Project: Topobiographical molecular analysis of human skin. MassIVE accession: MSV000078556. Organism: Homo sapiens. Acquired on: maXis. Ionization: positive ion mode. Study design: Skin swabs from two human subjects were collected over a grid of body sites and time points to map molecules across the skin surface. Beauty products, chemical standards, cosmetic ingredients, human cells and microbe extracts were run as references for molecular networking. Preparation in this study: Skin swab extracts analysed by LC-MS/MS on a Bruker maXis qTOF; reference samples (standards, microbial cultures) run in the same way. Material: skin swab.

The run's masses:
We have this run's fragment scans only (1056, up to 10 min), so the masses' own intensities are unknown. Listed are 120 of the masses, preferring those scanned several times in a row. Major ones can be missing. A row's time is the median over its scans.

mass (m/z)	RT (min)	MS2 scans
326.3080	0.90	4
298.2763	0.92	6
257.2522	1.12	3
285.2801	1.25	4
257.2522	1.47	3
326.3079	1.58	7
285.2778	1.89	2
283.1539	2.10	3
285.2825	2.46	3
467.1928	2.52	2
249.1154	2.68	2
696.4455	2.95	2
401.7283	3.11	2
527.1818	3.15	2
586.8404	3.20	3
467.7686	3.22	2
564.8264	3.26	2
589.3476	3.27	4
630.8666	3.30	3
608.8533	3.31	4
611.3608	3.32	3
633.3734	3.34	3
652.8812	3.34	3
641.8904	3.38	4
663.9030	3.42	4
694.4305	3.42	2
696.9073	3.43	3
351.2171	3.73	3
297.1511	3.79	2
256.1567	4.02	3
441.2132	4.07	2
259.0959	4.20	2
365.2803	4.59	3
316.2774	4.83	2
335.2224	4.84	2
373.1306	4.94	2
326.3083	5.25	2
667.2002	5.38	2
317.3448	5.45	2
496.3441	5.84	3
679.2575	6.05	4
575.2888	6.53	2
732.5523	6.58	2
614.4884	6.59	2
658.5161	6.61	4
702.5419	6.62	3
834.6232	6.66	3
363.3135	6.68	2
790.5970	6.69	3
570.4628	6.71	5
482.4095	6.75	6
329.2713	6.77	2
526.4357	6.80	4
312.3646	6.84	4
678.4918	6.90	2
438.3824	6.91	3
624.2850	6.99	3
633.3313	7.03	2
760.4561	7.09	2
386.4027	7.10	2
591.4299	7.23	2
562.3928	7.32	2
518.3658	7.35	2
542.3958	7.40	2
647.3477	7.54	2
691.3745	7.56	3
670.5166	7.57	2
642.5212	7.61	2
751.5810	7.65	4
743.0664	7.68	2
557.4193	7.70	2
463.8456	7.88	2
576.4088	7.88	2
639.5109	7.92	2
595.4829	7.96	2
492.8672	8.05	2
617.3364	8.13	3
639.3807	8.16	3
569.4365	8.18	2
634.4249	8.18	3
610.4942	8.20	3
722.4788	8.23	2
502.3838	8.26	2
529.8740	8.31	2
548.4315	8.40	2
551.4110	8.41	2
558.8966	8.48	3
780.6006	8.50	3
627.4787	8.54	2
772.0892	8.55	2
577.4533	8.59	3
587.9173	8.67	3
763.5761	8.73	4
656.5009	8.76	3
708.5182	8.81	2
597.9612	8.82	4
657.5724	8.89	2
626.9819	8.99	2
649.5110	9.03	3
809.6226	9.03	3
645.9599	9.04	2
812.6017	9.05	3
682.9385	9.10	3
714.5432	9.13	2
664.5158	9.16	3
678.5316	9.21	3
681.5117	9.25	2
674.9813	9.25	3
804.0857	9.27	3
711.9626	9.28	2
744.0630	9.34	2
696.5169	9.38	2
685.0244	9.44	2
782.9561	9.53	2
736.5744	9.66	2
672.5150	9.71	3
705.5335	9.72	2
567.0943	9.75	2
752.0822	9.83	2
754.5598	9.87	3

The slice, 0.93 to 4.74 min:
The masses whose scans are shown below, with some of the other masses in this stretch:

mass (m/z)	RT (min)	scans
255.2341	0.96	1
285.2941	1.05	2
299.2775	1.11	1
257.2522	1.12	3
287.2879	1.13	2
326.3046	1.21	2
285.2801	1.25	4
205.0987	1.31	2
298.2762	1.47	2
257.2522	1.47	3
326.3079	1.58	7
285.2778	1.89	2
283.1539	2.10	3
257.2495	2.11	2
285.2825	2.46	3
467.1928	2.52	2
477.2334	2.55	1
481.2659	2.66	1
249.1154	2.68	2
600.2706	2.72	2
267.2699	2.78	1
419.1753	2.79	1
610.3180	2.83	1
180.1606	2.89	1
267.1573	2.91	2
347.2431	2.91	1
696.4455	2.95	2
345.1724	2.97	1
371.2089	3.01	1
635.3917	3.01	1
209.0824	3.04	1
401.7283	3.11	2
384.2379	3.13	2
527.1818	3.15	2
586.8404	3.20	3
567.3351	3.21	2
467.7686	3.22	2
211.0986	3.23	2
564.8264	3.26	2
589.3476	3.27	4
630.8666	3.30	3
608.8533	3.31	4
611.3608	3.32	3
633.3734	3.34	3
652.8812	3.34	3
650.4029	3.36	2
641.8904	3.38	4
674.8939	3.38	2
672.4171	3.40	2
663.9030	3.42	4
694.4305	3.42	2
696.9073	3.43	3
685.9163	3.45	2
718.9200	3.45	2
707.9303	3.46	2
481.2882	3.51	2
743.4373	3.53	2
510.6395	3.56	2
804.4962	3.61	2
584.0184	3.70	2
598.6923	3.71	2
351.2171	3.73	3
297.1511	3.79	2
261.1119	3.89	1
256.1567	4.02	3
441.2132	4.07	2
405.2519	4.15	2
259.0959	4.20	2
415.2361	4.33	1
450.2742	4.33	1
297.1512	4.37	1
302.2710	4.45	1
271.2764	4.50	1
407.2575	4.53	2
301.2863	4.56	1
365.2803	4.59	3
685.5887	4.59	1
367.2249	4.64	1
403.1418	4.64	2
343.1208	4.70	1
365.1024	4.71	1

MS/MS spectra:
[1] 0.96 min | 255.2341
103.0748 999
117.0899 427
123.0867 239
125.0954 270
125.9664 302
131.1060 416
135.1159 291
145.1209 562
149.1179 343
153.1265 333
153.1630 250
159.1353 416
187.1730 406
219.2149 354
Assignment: Best ion formula, uncertain: C16H31O2+.
Fragment ions: 103.0748 C5H11O2+ | 117.0899 C6H13O2+ | 125.0954 C8H13O+ | 131.1060 C7H15O2+ | 135.1159 C10H15+ | 145.1209 C8H17O2+ | 153.1265 C10H17O+ | 153.1630 C11H21+ | 159.1353 C9H19O2+ loss of C7H12
Candidates for C16H30O2 [M+H]+, with the chance of each: Citronellyl hexanoate, CCCCCC(=O)OCCC(C)CCC=C(C)C 5% | Pentanoic acid, 10-undecenyl ester, C=CCCCCCCCCCOC(=O)CCCC 4% | other 91%

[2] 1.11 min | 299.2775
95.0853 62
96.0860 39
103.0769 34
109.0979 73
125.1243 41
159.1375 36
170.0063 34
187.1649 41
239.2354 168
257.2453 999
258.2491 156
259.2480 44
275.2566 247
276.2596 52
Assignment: Best ion formula, uncertain: C18H36NO2+. The selected precursor is its M+1 isotope peak.

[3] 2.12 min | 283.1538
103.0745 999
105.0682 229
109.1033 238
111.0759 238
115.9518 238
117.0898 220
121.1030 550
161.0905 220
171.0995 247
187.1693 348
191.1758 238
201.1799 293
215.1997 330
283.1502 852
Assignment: Best ion formula, uncertain: C15H23O5+. Some main peaks are unassigned, so the spectrum may be mixed.

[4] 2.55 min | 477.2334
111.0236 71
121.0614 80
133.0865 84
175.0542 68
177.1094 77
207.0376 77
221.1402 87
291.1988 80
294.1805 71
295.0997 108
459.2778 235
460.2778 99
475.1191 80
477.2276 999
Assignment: Best ion formula, uncertain: C20H38NaO11+. Another ion of the same compound would help confirm this.

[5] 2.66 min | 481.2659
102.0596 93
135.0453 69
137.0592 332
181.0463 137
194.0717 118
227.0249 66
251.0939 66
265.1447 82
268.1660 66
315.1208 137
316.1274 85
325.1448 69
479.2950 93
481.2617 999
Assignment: Best ion formula, uncertain: C20H42NaO11+. Another ion of the same compound would help confirm this.

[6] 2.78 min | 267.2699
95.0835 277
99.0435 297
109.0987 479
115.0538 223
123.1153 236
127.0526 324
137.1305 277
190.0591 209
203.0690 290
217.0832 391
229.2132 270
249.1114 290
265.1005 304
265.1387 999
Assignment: Best ion formula, uncertain: C18H35O+. This scan alone may not settle the call.

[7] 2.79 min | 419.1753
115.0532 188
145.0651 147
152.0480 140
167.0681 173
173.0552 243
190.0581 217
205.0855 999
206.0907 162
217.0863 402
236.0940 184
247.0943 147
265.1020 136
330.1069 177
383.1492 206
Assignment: Tentatively syringaresinol, COc1cc(C2OCC3C(c4cc(OC)c(O)c(OC)c4)OCC23)cc(OC)c1O (C22H26O8, [M+H]+).
Fragment ions: 115.0532 C9H7+ | 145.0651 C10H9O+ | 167.0681 C9H11O3+ | 205.0855 C12H13O3+ | 217.0863 C13H13O3+ | 247.0943 C14H15O4+ | 383.1492 C22H23O6+ loss of 2 H2O
Candidates for C22H26O8 [M+H]+, with the chance of each: syringaresinol, COc1cc(C2OCC3C(c4cc(OC)c(O)c(OC)c4)OCC23)cc(OC)c1O 61% | other 39%

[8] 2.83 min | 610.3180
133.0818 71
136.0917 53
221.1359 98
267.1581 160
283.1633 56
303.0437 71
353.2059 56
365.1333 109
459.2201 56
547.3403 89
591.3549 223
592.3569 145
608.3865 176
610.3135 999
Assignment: Best ion formula, uncertain: C38H44NO6+. Another ion of the same compound would help confirm this.

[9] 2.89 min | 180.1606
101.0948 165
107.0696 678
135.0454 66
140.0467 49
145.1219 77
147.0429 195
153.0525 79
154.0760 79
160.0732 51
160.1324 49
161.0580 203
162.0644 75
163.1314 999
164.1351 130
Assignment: Best ion formula, uncertain: C8H22NO3+.
Fragment ions: 101.0948 C6H13O+ | 107.0696 C4H11O3+ loss of C4H11N | 145.1219 C8H17O2+ loss of H2O + NH3 | 163.1314 C8H19O3+ loss of NH3

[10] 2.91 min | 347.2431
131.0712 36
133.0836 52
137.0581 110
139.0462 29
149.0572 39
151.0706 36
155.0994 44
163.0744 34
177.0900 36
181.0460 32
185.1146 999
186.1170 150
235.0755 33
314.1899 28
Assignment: Best ion formula, uncertain: C16H36NaO6+. This scan alone may not settle the call.
Fragment ions: 133.0836 C6H13O3+

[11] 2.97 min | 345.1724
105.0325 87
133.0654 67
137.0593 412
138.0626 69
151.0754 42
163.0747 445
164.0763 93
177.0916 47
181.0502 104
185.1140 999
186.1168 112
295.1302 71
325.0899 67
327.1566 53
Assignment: Best ion formula, uncertain: C20H25O5+. This scan alone may not settle the call.
Fragment ions: 105.0325 C7H5O+ | 133.0654 C9H9O+ | 137.0593 C8H9O2+ | 151.0754 C9H11O2+ | 163.0747 C10H11O2+ | 177.0916 C11H13O2+ | 181.0502 C9H9O4+ | 185.1140 C10H17O3+ | 295.1302 C19H19O3+ | 327.1566 C20H23O4+ loss of H2O
Candidates, with the chance of each: Secoisolariciresinol, COc1cc(CC(CO)C(CO)Cc2ccc(O)c(OC)c2)ccc1O as [M+H-H2O]+ 17% | 3,4-Divanillyltetrahydrofuran, COc1cc(CC2COCC2Cc2ccc(O)c(OC)c2)ccc1O as [M+H]+ 6% | other 77%

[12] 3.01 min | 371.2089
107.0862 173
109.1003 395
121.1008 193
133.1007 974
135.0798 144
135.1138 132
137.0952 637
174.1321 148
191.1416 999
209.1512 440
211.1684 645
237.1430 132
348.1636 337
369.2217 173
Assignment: Best ion formula, uncertain: C19H31O7+.
Fragment ions: 107.0862 C8H11+ | 109.1003 C8H13+ | 121.1008 C9H13+ | 133.1007 C10H13+ | 135.0798 C9H11O+ | 137.0952 C9H13O+ | 191.1416 C13H19O+ | 209.1512 C13H21O2+ | 211.1684 C13H23O2+

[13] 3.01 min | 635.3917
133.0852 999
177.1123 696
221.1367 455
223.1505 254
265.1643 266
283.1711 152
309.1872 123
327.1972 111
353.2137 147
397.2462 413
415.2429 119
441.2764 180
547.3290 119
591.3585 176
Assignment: Tentatively HO-PEG14-OH, OCCOCCOCCOCCOCCOCCOCCOCCOCCOCCOCCOCCOCCOCCO or a related isomer (C28H58O15, [M+H]+).
Fragment ions: 133.0852 C6H13O3+ | 177.1123 C8H17O4+ | 221.1367 C10H21O5+ | 223.1505 C10H23O5+ | 265.1643 C12H25O6+ | 283.1711 C12H27O7+ | 309.1872 C14H29O7+ | 353.2137 C16H33O8+ | 547.3290 C24H51O13+ loss of C4H8O2 | 591.3585 C26H55O14+ loss of C2H4O
Candidates for C28H58O15 [M+H]+, with the chance of each: HO-PEG14-OH, OCCOCCOCCOCCOCCOCCOCCOCCOCCOCCOCCOCCOCCOCCO 43% | other 57%

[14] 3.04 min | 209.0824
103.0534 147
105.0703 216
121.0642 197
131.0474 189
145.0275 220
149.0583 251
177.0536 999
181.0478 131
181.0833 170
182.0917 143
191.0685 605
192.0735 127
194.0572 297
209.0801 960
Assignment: Likely Sinapaldehyde, COc1cc(C=CC=O)cc(OC)c1O or a close isomer (C11H12O4, [M+H]+).
Fragment ions: 103.0534 C8H7+ | 105.0703 C8H9+ | 121.0642 C8H9O+ loss of C3H4O3 | 131.0474 C9H7O+ loss of C2H6O3 | 145.0275 C9H5O2+ | 149.0583 C9H9O2+ loss of C2H4O2 | 177.0536 C10H9O3+ loss of CH4O | 181.0478 C9H9O4+ loss of C2H4 | 181.0833 C10H13O3+ loss of CO | 191.0685 C11H11O3+ loss of H2O | 209.0801 C11H13O4+ precursor
Candidates for C11H12O4 [M+H]+, with the chance of each: Sinapaldehyde, COc1cc(C=CC=O)cc(OC)c1O 44% | other 56%

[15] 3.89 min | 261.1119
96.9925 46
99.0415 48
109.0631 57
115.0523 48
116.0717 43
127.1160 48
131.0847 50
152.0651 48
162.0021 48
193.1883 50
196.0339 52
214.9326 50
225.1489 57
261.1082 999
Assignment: Best ion formula, uncertain: C13H18NaO4+. Another ion of the same compound would help confirm this.

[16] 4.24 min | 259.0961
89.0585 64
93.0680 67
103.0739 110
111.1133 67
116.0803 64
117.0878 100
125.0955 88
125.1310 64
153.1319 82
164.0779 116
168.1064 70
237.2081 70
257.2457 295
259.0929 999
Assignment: Best ion formula, uncertain: C13H16NaO4+. Another ion of the same compound would help confirm this.

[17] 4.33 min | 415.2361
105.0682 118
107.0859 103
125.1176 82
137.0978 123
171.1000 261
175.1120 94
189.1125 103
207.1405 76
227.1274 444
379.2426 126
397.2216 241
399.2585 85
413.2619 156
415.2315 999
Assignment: Best ion formula, uncertain: C21H35O8+. May be an in-source fragment.

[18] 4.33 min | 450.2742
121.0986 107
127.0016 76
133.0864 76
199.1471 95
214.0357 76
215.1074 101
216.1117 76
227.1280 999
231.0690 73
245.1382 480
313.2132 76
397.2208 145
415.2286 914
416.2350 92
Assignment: Best ion formula, uncertain: C21H40NO9+.
Fragment ions: 127.0016 C5H3O4+ | 133.0864 C6H13O3+ | 199.1471 C15H19+ | 214.0357 C8H8NO6+ | 215.1074 C14H15O2+ | 227.1280 C12H19O4+ | 231.0690 C6H15O9+ | 245.1382 C12H21O5+ | 397.2208 C21H33O7+ loss of 2 H2O + NH3 | 415.2286 C21H35O8+ loss of H2O + NH3

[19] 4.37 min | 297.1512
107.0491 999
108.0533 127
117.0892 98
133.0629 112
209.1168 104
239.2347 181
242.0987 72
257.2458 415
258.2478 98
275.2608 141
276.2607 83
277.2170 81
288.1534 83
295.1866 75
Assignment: Likely formula C19H20O3 ([M+H]+, ion C19H21O3+). This scan alone may not settle the call.
Fragment ions: 107.0491 C7H7O+ | 117.0892 C6H13O2+ | 133.0629 C9H9O+ | 209.1168 C12H17O3+ loss of C7H4
Candidates for C19H20O3 [M+H]+, with the chance of each: Platyphyllenone, O=C(C=CCCc1ccc(O)cc1)CCc1ccc(O)cc1 17% | other 83%

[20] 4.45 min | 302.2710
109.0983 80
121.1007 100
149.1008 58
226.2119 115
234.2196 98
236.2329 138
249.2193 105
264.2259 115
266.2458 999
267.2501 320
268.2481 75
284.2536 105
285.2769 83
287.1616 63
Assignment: Best ion formula, uncertain: C17H36NO3+. This scan alone may not settle the call.
Fragment ions: 121.1007 C9H13+ | 234.2196 C16H28N+ | 249.2193 C17H29O+ loss of 2 H2O + NH3 | 266.2458 C17H32NO+ loss of 2 H2O | 284.2536 C17H34NO2+ loss of H2O

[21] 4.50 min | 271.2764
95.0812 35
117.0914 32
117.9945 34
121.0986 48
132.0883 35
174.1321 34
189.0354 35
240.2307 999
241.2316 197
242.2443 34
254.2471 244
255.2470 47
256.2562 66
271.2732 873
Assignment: Tentatively putrescine-C12:0, CCCCCCCCCCCC(=O)NCCCCN or a related isomer (C16H34N2O, [M+H]+). This scan alone may not settle the call.
Fragment ions: 121.0986 C9H13+ | 240.2307 C15H30NO+ loss of CH5N | 254.2471 C16H32NO+ loss of NH3 | 271.2732 C16H35N2O+ precursor

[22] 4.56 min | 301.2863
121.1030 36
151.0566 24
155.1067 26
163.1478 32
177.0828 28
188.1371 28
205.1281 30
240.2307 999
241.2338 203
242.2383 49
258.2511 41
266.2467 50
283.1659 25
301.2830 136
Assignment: Likely lauramidopropyl dimethylamine oxide, CCCCCCCCCCCC(=O)NCCC[N+](C)(C)[O-] or a close isomer (C17H36N2O2, [M+H]+). Likely class: Fatty Acyls.
Fragment ions: 240.2307 C15H30NO+ loss of C2H7NO | 266.2467 C17H32NO+ loss of H2O + NH3 | 301.2830 C17H37N2O2+ precursor

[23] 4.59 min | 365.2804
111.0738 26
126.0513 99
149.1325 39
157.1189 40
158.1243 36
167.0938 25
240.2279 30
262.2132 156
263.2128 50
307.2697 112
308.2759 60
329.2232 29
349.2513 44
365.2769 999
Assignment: Likely Lauramidopropyl betaine, CCCCCCCCCCCC(=O)NCCC[N+](C)(C)CC(=O)[O-] or a close isomer (C19H38N2O3, [M+Na]+). This scan alone may not settle the call.
Fragment ions: 126.0513 C4H9NNaO2+ | 149.1325 C11H17+ | 263.2128 C16H27N2O+ | 365.2769 C19H38N2NaO3+ precursor

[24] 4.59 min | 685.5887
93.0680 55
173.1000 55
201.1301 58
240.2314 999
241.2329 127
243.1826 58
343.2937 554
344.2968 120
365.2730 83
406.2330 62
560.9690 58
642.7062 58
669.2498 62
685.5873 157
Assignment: Elutes with scan 23, and together they fit one molecule, C19H38N2O3, as [M+Na]+ there and [2M+H]+ here. Likely Lauramidopropyl betaine, CCCCCCCCCCCC(=O)NCCC[N+](C)(C)CC(=O)[O-] or a close isomer (C19H38N2O3, [2M+H]+). Another ion of the same compound would help confirm this.
Fragment ions: 93.0680 C7H9+ | 240.2314 C15H30NO+ | 365.2730 C16H37N4O5+ | 685.5873 C38H77N4O6+ precursor

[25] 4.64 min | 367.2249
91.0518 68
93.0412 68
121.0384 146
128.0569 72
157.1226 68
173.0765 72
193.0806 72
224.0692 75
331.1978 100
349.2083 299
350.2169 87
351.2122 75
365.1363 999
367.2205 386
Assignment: Best ion formula, uncertain: C22H32NaO3+. Another ion of the same compound would help confirm this. Some main peaks are unassigned, so the spectrum may be mixed.

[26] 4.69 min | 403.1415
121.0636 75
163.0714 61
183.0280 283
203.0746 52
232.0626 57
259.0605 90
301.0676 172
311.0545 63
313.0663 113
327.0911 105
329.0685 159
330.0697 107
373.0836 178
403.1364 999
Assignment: Best ion formula, uncertain: C21H23O8+.

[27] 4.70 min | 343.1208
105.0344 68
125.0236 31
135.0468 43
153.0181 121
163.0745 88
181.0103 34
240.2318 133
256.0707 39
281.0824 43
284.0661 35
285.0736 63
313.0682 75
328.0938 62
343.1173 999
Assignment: Probably not a sample metabolite as such: calcium adduct ion, CaC18H23O4+.

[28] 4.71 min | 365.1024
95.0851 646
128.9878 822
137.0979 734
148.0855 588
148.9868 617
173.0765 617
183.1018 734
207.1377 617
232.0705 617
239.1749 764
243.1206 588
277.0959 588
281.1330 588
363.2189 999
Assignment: Best ion formula, uncertain: C19H18NaO6+. This scan alone may not settle the call.

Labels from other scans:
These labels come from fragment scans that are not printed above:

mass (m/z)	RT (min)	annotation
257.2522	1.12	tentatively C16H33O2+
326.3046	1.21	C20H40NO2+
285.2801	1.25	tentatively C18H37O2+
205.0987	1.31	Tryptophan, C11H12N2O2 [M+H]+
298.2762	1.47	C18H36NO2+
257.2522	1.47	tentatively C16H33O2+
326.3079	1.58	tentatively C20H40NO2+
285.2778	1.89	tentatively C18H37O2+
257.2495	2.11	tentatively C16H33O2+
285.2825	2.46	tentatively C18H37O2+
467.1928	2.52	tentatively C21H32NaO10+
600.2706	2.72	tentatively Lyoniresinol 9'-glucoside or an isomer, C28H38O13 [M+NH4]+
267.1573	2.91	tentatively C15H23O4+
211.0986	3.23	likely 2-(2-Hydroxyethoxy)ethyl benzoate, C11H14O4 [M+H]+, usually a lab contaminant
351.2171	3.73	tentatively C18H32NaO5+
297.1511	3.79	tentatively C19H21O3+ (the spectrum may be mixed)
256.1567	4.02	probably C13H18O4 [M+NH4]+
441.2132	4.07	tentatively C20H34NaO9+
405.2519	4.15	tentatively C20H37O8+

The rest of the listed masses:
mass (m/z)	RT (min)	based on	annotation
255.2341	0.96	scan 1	tentatively C16H31O2+
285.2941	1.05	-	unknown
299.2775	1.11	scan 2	perhaps an isotope peak of C18H36NO2+
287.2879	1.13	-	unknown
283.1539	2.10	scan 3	tentatively C15H23O5+ (the spectrum may be mixed)
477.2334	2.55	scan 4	tentatively C20H38NaO11+
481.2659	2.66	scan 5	tentatively C20H42NaO11+
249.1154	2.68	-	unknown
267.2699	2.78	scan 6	tentatively C18H35O+
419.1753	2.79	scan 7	tentatively syringaresinol, C22H26O8 [M+H]+
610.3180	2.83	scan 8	tentatively C38H44NO6+
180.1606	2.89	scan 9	tentatively C8H22NO3+
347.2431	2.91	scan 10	tentatively C16H36NaO6+
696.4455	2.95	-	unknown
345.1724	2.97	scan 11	tentatively C20H25O5+
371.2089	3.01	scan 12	tentatively C19H31O7+
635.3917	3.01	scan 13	tentatively HO-PEG14-OH or an isomer, C28H58O15 [M+H]+, usually a lab contaminant
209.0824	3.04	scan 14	likely Sinapaldehyde or an isomer, C11H12O4 [M+H]+
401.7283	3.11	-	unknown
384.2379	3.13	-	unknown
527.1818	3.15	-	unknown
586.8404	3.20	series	likely an ethoxylated polymer, one of a series with steps of C2H4O
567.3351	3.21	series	likely an ethoxylated polymer, one of a series with steps of C2H4O
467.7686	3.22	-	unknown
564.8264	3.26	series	likely an ethoxylated polymer, one of a series with steps of C2H4O
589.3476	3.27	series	likely an ethoxylated polymer, one of a series with steps of C2H4O
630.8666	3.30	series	likely an ethoxylated polymer, one of a series with steps of C2H4O
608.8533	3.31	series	likely an ethoxylated polymer, one of a series with steps of C2H4O
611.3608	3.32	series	likely an ethoxylated polymer, one of a series with steps of C2H4O
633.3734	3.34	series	likely an ethoxylated polymer, one of a series with steps of C2H4O
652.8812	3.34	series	likely an ethoxylated polymer, one of a series with steps of C2H4O
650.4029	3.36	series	likely an ethoxylated polymer, one of a series with steps of C2H4O
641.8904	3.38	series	likely an ethoxylated polymer, one of a series with steps of C2H4O
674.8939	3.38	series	likely an ethoxylated polymer, one of a series with steps of C2H4O
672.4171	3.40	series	likely an ethoxylated polymer, one of a series with steps of C2H4O
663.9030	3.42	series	likely an ethoxylated polymer, one of a series with steps of C2H4O
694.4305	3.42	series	likely an ethoxylated polymer, one of a series with steps of C2H4O
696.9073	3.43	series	likely an ethoxylated polymer, one of a series with steps of C2H4O
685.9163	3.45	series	likely an ethoxylated polymer, one of a series with steps of C2H4O
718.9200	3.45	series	likely an ethoxylated polymer, one of a series with steps of C2H4O
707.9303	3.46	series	likely an ethoxylated polymer, one of a series with steps of C2H4O
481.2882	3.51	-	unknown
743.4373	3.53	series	likely an ethoxylated polymer, one of a series with steps of C2H4O
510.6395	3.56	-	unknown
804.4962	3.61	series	likely an ethoxylated polymer, one of a series with steps of C2H4O
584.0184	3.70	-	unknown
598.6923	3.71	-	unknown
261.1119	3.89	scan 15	tentatively C13H18NaO4+
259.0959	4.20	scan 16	tentatively C13H16NaO4+
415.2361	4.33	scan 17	tentatively C21H35O8+
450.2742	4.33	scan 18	tentatively C21H40NO9+
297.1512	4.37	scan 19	probably C19H20O3 [M+H]+
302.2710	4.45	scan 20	tentatively C17H36NO3+
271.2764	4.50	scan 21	tentatively putrescine-C12:0 or an isomer, C16H34N2O [M+H]+
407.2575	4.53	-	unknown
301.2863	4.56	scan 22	likely lauramidopropyl dimethylamine oxide or an isomer, C17H36N2O2 [M+H]+, usually a lab contaminant
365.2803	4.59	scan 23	likely Lauramidopropyl betaine or an isomer, C19H38N2O3 [M+Na]+, usually a lab contaminant
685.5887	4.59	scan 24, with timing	probably [2M+H]+ of the molecule that gives 365.2803 (likely Lauramidopropyl betaine or an isomer), usually a lab contaminant
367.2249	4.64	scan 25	tentatively C22H32NaO3+ (the spectrum may be mixed)
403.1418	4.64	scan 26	tentatively C21H23O8+
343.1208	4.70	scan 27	probably a calcium adduct ion
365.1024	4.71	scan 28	tentatively C19H18NaO6+

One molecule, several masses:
- At 4.59 min, 2 masses probably come from one molecule, likely Lauramidopropyl betaine or an isomer (C19H38N2O3), usually a lab contaminant: 365.2803 [M+Na]+ and 685.5887 [2M+H]+.